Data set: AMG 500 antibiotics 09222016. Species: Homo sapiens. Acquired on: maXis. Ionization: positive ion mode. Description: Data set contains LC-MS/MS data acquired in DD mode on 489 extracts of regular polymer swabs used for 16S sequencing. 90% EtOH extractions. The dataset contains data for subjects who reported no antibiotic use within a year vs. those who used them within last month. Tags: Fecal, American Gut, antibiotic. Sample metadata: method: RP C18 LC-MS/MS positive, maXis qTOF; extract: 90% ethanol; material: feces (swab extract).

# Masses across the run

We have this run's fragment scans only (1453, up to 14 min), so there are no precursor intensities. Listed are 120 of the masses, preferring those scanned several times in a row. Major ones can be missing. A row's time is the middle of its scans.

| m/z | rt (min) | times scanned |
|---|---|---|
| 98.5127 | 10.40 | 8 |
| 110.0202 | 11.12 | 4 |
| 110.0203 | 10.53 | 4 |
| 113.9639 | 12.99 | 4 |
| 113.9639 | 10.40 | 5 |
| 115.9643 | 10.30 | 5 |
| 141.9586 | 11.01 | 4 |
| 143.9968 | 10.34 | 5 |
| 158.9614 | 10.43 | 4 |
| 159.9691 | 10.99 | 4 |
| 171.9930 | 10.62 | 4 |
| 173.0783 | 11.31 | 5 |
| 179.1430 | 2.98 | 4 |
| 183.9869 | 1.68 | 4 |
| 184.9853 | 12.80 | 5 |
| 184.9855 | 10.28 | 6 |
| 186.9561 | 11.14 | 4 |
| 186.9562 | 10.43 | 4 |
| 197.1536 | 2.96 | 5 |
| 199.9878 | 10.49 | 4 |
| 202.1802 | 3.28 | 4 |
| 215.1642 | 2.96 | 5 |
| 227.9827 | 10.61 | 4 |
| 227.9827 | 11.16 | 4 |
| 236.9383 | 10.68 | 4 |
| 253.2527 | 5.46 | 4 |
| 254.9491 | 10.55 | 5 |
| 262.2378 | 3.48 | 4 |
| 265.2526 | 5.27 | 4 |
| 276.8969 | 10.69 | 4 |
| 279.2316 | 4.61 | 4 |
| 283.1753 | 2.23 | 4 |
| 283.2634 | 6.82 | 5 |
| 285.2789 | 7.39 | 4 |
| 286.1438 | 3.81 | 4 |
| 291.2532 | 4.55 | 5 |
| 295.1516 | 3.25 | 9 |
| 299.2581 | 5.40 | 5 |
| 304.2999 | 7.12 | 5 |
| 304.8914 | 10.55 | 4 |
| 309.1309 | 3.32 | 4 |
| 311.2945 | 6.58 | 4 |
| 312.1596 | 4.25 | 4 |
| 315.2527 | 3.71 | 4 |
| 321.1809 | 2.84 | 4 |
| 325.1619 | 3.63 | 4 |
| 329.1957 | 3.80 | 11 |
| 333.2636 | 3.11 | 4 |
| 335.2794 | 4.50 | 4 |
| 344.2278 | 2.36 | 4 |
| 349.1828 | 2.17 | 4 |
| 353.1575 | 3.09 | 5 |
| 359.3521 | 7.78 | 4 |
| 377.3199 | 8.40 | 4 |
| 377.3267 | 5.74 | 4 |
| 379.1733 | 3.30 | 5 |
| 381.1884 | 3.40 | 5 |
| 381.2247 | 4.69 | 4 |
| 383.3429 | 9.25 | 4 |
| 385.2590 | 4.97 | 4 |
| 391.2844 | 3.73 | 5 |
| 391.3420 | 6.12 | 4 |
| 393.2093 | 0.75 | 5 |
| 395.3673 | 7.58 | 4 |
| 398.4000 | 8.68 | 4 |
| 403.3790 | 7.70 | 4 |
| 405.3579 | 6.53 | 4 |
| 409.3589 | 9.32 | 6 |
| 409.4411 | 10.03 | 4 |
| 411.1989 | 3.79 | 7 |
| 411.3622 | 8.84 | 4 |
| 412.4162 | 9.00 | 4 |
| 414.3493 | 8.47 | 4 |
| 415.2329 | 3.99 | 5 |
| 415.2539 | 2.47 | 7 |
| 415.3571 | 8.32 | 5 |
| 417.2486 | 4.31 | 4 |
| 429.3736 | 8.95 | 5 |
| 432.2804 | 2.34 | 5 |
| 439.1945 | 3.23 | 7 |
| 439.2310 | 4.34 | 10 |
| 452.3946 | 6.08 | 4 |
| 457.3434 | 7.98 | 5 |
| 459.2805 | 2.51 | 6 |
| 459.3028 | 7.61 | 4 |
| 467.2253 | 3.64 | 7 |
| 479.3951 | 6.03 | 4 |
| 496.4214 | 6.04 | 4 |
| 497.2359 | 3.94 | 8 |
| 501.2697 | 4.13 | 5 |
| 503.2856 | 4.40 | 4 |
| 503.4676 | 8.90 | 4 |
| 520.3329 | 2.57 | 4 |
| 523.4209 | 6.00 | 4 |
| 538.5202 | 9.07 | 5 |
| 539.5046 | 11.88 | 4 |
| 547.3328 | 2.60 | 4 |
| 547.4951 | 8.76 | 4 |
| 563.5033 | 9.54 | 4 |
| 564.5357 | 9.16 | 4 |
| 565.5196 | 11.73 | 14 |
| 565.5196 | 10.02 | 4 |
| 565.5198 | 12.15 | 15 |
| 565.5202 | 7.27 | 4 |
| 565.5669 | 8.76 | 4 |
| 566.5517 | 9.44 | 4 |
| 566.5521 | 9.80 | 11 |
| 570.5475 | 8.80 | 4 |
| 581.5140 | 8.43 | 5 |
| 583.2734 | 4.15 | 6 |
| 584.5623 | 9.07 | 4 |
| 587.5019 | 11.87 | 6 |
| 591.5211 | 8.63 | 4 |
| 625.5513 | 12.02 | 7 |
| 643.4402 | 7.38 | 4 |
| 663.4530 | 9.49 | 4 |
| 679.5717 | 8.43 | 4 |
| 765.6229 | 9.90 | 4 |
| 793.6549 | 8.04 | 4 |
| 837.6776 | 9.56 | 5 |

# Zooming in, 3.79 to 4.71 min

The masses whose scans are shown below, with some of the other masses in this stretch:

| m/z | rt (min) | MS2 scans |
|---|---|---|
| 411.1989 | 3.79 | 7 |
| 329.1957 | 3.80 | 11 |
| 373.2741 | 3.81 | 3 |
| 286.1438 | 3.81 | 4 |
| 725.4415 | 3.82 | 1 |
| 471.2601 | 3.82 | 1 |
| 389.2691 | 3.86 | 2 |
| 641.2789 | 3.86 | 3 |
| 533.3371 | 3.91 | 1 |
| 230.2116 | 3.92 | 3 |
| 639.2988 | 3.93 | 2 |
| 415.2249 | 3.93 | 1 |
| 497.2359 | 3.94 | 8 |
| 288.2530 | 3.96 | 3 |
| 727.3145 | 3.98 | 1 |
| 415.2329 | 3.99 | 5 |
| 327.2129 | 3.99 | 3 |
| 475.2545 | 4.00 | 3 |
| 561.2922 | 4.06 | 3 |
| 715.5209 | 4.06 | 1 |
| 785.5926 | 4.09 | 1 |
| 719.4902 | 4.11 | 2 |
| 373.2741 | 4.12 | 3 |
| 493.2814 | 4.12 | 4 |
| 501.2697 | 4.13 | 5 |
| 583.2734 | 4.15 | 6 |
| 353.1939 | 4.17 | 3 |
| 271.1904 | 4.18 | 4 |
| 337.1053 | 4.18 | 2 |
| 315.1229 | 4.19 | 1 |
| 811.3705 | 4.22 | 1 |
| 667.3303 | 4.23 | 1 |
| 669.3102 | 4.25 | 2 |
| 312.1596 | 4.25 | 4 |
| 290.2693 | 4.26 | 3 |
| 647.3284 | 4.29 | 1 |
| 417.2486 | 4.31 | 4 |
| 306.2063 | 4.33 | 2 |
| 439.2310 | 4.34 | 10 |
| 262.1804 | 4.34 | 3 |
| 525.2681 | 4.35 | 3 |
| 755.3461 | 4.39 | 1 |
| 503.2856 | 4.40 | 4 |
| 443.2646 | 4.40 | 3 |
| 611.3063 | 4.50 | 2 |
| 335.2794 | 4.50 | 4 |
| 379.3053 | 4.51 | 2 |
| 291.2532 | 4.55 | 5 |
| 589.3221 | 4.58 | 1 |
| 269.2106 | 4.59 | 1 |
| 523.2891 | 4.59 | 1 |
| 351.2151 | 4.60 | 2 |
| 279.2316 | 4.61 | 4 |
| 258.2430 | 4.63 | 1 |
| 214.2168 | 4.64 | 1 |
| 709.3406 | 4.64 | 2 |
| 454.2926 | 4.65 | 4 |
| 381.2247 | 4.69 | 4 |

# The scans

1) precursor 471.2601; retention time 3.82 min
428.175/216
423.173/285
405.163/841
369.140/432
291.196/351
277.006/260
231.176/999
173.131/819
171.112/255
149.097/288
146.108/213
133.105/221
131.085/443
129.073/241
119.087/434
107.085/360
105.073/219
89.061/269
Best ion formula, uncertain: C24H39O9+. A better scan would help confirm this.

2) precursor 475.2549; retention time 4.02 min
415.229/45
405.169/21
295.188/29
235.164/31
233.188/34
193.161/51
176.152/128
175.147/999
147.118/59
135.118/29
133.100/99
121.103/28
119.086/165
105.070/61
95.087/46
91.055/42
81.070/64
Best ion formula, uncertain: C23H39O10+. A better scan would help confirm this.
Peak formulas, by exact mass: 175.147 C13H19+ | 147.118 C11H15+ | 119.086 C9H11+ | 105.070 C8H9+ | 91.055 C7H7+ | 81.070 C6H9+

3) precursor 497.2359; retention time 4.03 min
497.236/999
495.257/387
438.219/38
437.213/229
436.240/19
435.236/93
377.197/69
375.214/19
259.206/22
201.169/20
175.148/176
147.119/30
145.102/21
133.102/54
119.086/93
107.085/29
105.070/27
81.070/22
Best ion formula, uncertain: C23H38NaO10+.
Peak formulas, by exact mass: 497.236 C23H38NaO10+ precursor | 437.213 C21H34NaO8+ (loss of C2H4O2) | 435.236 C22H36NaO7+ (loss of CH2O3) | 377.197 C21H29O6+ | 375.214 C20H32NaO5+ | 259.206 C18H27O+ | 175.148 C13H19+ | 145.102 C11H13+ | 133.102 C10H13+ | 119.086 C9H11+ | 105.070 C8H9+ | 81.070 C6H9+

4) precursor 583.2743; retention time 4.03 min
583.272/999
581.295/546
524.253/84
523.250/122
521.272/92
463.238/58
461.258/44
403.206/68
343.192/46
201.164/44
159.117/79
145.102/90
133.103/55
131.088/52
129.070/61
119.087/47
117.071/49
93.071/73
By mass alone: 159.117 C12H15+, 129.070 C10H9+.

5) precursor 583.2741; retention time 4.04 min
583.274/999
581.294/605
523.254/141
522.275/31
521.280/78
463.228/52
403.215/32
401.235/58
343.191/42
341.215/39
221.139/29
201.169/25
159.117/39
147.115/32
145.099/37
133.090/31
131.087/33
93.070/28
Mass differences fit C2H4O2 to 523.254. By mass alone: 159.117 C12H15+.

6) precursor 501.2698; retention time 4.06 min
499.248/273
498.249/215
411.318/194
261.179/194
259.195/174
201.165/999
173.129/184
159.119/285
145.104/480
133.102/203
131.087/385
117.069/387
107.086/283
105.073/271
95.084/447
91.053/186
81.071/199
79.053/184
Best ion formula, uncertain: C25H41O10+.

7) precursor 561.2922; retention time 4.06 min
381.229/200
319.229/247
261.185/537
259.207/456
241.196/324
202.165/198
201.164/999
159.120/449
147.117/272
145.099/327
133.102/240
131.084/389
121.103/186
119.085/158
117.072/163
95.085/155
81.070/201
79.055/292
Mass differences fit C6H12O6 to 381.229. By mass alone: 147.117 C11H15+, 133.102 C10H13+, 119.085 C9H11+, 95.085 C7H11+, 81.070 C6H9+, 79.055 C6H7+.

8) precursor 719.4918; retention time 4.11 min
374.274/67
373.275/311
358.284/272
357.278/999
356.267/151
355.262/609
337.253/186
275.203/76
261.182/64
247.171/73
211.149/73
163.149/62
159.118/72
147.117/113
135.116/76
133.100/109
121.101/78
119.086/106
By mass alone: 163.149 C12H19+, 147.117 C11H15+, 121.101 C9H13+, 119.086 C9H11+.

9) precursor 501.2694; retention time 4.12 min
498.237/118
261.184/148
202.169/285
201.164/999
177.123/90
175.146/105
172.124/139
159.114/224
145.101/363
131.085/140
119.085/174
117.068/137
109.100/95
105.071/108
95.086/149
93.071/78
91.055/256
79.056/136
Ion C25H41O10+, likely [M+H]+ of C25H40O10; structure open.
Peak formulas, by exact mass: 261.184 C17H25O2+ | 201.164 C15H21+ | 172.124 C13H16+• | 145.101 C11H13+ | 131.085 C10H11+ | 119.085 C9H11+ | 95.086 C7H11+ | 91.055 C7H7+

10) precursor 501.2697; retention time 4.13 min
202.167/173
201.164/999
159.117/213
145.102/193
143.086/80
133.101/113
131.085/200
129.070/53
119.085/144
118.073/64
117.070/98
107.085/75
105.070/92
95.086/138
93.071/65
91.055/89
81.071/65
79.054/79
Ion C25H41O10+, likely [M+H]+ of C25H40O10; structure open.
Peak formulas, by exact mass: 201.164 C15H21+ | 159.117 C12H15+ | 145.102 C11H13+ | 143.086 C11H11+ | 133.101 C10H13+ | 131.085 C10H11+ | 129.070 C10H9+ | 119.085 C9H11+ | 117.070 C9H9+ | 107.085 C8H11+ | 105.070 C8H9+ | 95.086 C7H11+ | 91.055 C7H7+ | 81.071 C6H9+ | 79.054 C6H7+

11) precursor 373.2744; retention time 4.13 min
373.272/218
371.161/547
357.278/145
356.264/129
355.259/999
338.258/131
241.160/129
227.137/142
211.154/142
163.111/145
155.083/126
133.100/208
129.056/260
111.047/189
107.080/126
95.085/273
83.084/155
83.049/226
Best ion formula, uncertain: C24H37O3+. Possibly formed in the source.

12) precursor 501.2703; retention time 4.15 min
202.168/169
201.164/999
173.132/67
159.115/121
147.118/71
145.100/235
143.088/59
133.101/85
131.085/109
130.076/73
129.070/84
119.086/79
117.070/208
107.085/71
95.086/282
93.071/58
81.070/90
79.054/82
Ion C25H41O10+, likely [M+H]+ of C25H40O10; structure open.
Peak formulas, by exact mass: 201.164 C15H21+ | 173.132 C13H17+ | 145.100 C11H13+ | 133.101 C10H13+ | 131.085 C10H11+ | 129.070 C10H9+ | 119.086 C9H11+ | 117.070 C9H9+ | 107.085 C8H11+ | 95.086 C7H11+ | 93.071 C7H9+ | 81.070 C6H9+ | 79.054 C6H7+

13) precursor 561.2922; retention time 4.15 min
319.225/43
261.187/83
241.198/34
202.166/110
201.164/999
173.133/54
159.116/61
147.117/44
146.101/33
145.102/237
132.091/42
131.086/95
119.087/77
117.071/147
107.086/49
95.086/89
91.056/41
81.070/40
By mass alone: 173.133 C13H17+, 95.086 C7H11+.

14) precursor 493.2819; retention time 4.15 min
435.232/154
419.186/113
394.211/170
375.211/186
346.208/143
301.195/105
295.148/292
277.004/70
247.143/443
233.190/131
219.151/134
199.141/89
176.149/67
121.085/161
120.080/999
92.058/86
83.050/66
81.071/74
Best ion formula, uncertain: C28H37N4O4+.
Peak formulas, by exact mass: 419.186 C24H25N3O4+• | 394.211 C23H28N3O3+ (loss of C5H9NO) | 301.195 C23H25+ | 247.143 C14H19N2O2+ | 233.190 C16H25O+ | 120.080 C8H10N+ | 83.050 C5H7O+

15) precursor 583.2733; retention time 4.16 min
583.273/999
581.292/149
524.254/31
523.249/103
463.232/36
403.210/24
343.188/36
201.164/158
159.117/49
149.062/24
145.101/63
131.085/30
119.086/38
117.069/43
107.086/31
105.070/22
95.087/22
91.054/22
Best ion formula, uncertain: C27H44NaO12+. A better scan would help confirm this.
Peak formulas, by exact mass: 583.273 C27H44NaO12+ precursor | 403.210 C21H32NaO6+ | 343.188 C19H28NaO4+ | 201.164 C15H21+ | 159.117 C12H15+ | 145.101 C11H13+ | 131.085 C10H11+ | 119.086 C9H11+ | 117.069 C9H9+ | 107.086 C8H11+ | 105.070 C8H9+ | 95.087 C7H11+ | 91.054 C7H7+

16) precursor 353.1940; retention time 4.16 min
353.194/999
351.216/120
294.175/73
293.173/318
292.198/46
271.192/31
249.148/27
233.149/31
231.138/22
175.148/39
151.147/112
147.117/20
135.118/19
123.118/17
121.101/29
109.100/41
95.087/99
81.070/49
Best ion formula, uncertain: C17H30NaO6+. A better scan would help confirm this.
Peak formulas, by exact mass: 353.194 C17H30NaO6+ precursor | 293.173 C15H26NaO4+ (loss of C2H4O2) | 231.138 C15H19O2+ | 175.148 C13H19+ | 151.147 C11H19+ | 147.117 C11H15+ | 121.101 C9H13+ | 81.070 C6H9+

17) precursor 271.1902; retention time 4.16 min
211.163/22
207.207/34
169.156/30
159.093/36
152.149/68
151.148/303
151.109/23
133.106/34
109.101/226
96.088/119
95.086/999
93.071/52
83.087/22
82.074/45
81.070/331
Ion C15H27O4+, likely [M+H]+ of C15H26O4; structure open. A better scan would help confirm this.
Peak formulas, by exact mass: 151.148 C11H19+ | 109.101 C8H13+ | 95.086 C7H11+ | 93.071 C7H9+ | 81.070 C6H9+

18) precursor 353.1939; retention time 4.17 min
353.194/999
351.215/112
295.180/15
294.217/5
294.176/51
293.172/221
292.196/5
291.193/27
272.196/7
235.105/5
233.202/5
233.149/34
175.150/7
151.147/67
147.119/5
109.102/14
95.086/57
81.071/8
Best ion formula, uncertain: C17H30NaO6+. A better scan would help confirm this.
Peak formulas, by exact mass: 353.194 C17H30NaO6+ precursor | 293.172 C15H26NaO4+ (loss of C2H4O2) | 291.193 C16H28NaO3+ (loss of CH2O3) | 151.147 C11H19+ | 109.102 C8H13+ | 95.086 C7H11+

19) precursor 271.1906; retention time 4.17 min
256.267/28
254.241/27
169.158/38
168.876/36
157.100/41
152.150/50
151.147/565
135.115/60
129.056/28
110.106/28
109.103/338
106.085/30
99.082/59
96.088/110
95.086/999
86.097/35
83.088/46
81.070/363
Ion C15H27O4+, likely [M+H]+ of C15H26O4; structure open. A better scan would help confirm this.
Peak formulas, by exact mass: 95.086 C7H11+ | 81.070 C6H9+

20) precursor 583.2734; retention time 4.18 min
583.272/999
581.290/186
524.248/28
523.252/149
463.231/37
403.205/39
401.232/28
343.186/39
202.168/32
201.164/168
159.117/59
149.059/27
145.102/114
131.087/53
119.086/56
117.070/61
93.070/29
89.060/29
Best ion formula, uncertain: C27H44NaO12+. A better scan would help confirm this.
Peak formulas, by exact mass: 583.272 C27H44NaO12+ precursor | 523.252 C25H40NaO10+ (loss of C2H4O2) | 463.231 C23H36NaO8+ | 201.164 C15H21+ | 159.117 C12H15+ | 149.059 C9H9O2+ | 119.086 C9H11+ | 117.070 C9H9+ | 93.070 C7H9+ | 89.060 C4H9O2+

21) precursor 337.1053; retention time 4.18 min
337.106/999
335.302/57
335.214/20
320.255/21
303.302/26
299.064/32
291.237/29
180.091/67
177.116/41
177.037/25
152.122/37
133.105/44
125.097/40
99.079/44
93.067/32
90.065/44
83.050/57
Composition C18H18NaO5+; not identified further. Another ion of the same compound would help confirm this.

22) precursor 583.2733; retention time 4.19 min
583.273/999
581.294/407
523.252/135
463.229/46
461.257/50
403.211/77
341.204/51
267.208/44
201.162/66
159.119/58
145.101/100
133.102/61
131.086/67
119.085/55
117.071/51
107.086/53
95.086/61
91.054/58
Best ion formula, uncertain: C27H44NaO12+. A better scan would help confirm this.
Peak formulas, by exact mass: 583.273 C27H44NaO12+ precursor | 523.252 C25H40NaO10+ (loss of C2H4O2) | 463.229 C23H36NaO8+ | 403.211 C21H32NaO6+ | 145.101 C11H13+ | 133.102 C10H13+ | 131.086 C10H11+ | 119.085 C9H11+ | 117.071 C9H9+ | 107.086 C8H11+ | 95.086 C7H11+ | 91.054 C7H7+

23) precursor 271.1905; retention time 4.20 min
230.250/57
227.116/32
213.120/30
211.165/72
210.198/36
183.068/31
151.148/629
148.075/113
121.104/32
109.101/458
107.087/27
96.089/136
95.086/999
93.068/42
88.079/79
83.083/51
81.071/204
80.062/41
Ion C15H27O4+, likely [M+H]+ of C15H26O4; structure open.
Peak formulas, by exact mass: 151.148 C11H19+ | 109.101 C8H13+ | 95.086 C7H11+ | 81.071 C6H9+

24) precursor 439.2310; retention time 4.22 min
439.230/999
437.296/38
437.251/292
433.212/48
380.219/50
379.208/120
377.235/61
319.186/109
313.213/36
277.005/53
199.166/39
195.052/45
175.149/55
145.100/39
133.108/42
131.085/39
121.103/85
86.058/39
Best ion formula, uncertain: C21H36NaO8+. A better scan would help confirm this.

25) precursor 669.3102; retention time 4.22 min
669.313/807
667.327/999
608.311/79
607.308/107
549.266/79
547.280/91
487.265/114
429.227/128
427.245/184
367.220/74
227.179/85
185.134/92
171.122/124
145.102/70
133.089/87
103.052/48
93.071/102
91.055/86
Best ion formula, uncertain: C31H50NaO14+. A better scan would help confirm this.

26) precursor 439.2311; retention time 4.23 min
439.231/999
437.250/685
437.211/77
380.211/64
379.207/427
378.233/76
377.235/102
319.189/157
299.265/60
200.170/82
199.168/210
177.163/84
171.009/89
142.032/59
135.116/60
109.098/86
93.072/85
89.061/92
Best ion formula, uncertain: C21H36NaO8+. A better scan would help confirm this.

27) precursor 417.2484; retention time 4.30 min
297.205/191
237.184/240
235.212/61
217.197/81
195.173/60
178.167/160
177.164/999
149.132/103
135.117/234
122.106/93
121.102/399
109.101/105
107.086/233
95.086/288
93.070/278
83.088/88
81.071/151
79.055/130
Ion C21H37O8+, likely [M+H]+ of C21H36O8; structure open.
Peak formulas, by exact mass: 177.164 C13H21+ | 149.132 C11H17+ | 135.117 C10H15+ | 121.102 C9H13+ | 109.101 C8H13+ | 107.086 C8H11+ | 95.086 C7H11+ | 93.070 C7H9+ | 81.071 C6H9+ | 79.055 C6H7+

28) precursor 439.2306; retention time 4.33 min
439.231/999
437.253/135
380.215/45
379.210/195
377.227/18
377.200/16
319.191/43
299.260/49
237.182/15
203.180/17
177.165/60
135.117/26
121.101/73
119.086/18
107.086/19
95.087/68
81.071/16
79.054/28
Appears at about the same time as scan 27, and together they fit one molecule, C21H36O8, as [M+H]+ there and [M+Na]+ here. That would make the ion C21H36NaO8+.
Peak formulas, by exact mass: 439.231 C21H36NaO8+ precursor | 379.210 C19H32NaO6+ (loss of C2H4O2) | 319.191 C19H27O4+ | 203.180 C15H23+ | 177.165 C13H21+ | 135.117 C10H15+ | 121.101 C9H13+ | 119.086 C9H11+ | 107.086 C8H11+ | 79.054 C6H7+

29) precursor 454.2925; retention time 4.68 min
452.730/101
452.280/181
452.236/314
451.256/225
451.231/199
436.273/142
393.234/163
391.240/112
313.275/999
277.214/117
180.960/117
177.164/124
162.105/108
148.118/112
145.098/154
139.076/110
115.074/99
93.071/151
Level 3: LPE 16:0 | C21H44NO7P | [M+H]+.
Peak formulas, by exact mass: 313.275 C19H37O3+ | 177.164 C13H21+ | 139.076 C8H11O2+ | 93.071 C7H9+

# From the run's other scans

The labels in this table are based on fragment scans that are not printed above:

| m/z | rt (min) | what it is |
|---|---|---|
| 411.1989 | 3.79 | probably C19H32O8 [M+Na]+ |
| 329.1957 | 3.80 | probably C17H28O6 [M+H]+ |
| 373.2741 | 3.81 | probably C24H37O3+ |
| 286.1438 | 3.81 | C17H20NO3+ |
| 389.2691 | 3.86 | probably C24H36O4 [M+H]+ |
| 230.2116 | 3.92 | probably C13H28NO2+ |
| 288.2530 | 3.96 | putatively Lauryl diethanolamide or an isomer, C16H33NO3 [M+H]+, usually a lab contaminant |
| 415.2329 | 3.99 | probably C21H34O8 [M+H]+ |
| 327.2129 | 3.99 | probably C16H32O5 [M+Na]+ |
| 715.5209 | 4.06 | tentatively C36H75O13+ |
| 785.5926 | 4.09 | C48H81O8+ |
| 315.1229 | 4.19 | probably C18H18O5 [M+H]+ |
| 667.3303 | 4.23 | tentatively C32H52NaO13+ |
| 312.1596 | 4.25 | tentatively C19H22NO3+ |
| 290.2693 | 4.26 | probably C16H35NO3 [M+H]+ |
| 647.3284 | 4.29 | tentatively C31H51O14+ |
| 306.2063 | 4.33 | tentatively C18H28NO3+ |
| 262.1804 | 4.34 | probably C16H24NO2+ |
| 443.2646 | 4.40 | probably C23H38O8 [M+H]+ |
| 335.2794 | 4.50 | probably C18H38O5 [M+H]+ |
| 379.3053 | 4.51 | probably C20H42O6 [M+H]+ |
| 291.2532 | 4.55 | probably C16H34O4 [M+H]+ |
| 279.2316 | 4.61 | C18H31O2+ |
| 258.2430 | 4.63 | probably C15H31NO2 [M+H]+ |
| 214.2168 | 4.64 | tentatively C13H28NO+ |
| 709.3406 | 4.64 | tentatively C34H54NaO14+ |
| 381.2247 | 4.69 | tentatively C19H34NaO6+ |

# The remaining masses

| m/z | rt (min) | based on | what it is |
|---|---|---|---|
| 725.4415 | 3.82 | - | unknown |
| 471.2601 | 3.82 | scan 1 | tentatively C24H39O9+ |
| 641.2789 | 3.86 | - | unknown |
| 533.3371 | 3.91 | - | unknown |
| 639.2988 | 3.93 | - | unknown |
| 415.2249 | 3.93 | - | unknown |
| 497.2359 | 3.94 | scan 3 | tentatively C23H38NaO10+ |
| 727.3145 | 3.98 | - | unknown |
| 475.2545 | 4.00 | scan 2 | tentatively C23H39O10+ |
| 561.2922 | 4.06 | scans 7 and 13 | unknown |
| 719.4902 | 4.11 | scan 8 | unknown |
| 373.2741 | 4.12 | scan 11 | tentatively C24H37O3+ |
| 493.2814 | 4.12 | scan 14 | tentatively C28H37N4O4+ |
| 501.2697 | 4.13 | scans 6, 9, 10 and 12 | probably C25H40O10 [M+H]+ |
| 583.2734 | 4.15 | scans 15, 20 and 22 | tentatively C27H44NaO12+ |
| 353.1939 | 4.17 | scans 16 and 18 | tentatively C17H30NaO6+ |
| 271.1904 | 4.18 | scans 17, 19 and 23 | probably C15H26O4 [M+H]+ |
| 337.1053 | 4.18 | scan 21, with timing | probably [M+Na]+ of the molecule that gives 315.1229 (C18H18O5) |
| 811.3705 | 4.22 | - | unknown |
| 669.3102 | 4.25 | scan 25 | tentatively C31H50NaO14+ |
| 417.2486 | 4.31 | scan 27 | probably C21H36O8 [M+H]+ |
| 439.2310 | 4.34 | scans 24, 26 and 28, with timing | probably [M+Na]+ of the molecule that gives 417.2486 (C21H36O8) |
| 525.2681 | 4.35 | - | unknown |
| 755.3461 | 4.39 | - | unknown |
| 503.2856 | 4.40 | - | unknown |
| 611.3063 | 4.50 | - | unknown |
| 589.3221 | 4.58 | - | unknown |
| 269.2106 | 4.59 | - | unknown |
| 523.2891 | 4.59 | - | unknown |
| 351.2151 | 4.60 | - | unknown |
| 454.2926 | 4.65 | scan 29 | LPE 16:0, C21H44NO7P [M+H]+ |

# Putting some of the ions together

- At 4.19 min, 2 masses probably come from one molecule, C18H18O5: 315.1229 [M+H]+ and 337.1053 [M+Na]+.
- At 4.31 min, 2 masses probably come from one molecule, C21H36O8: 417.2486 [M+H]+ and 439.2310 [M+Na]+.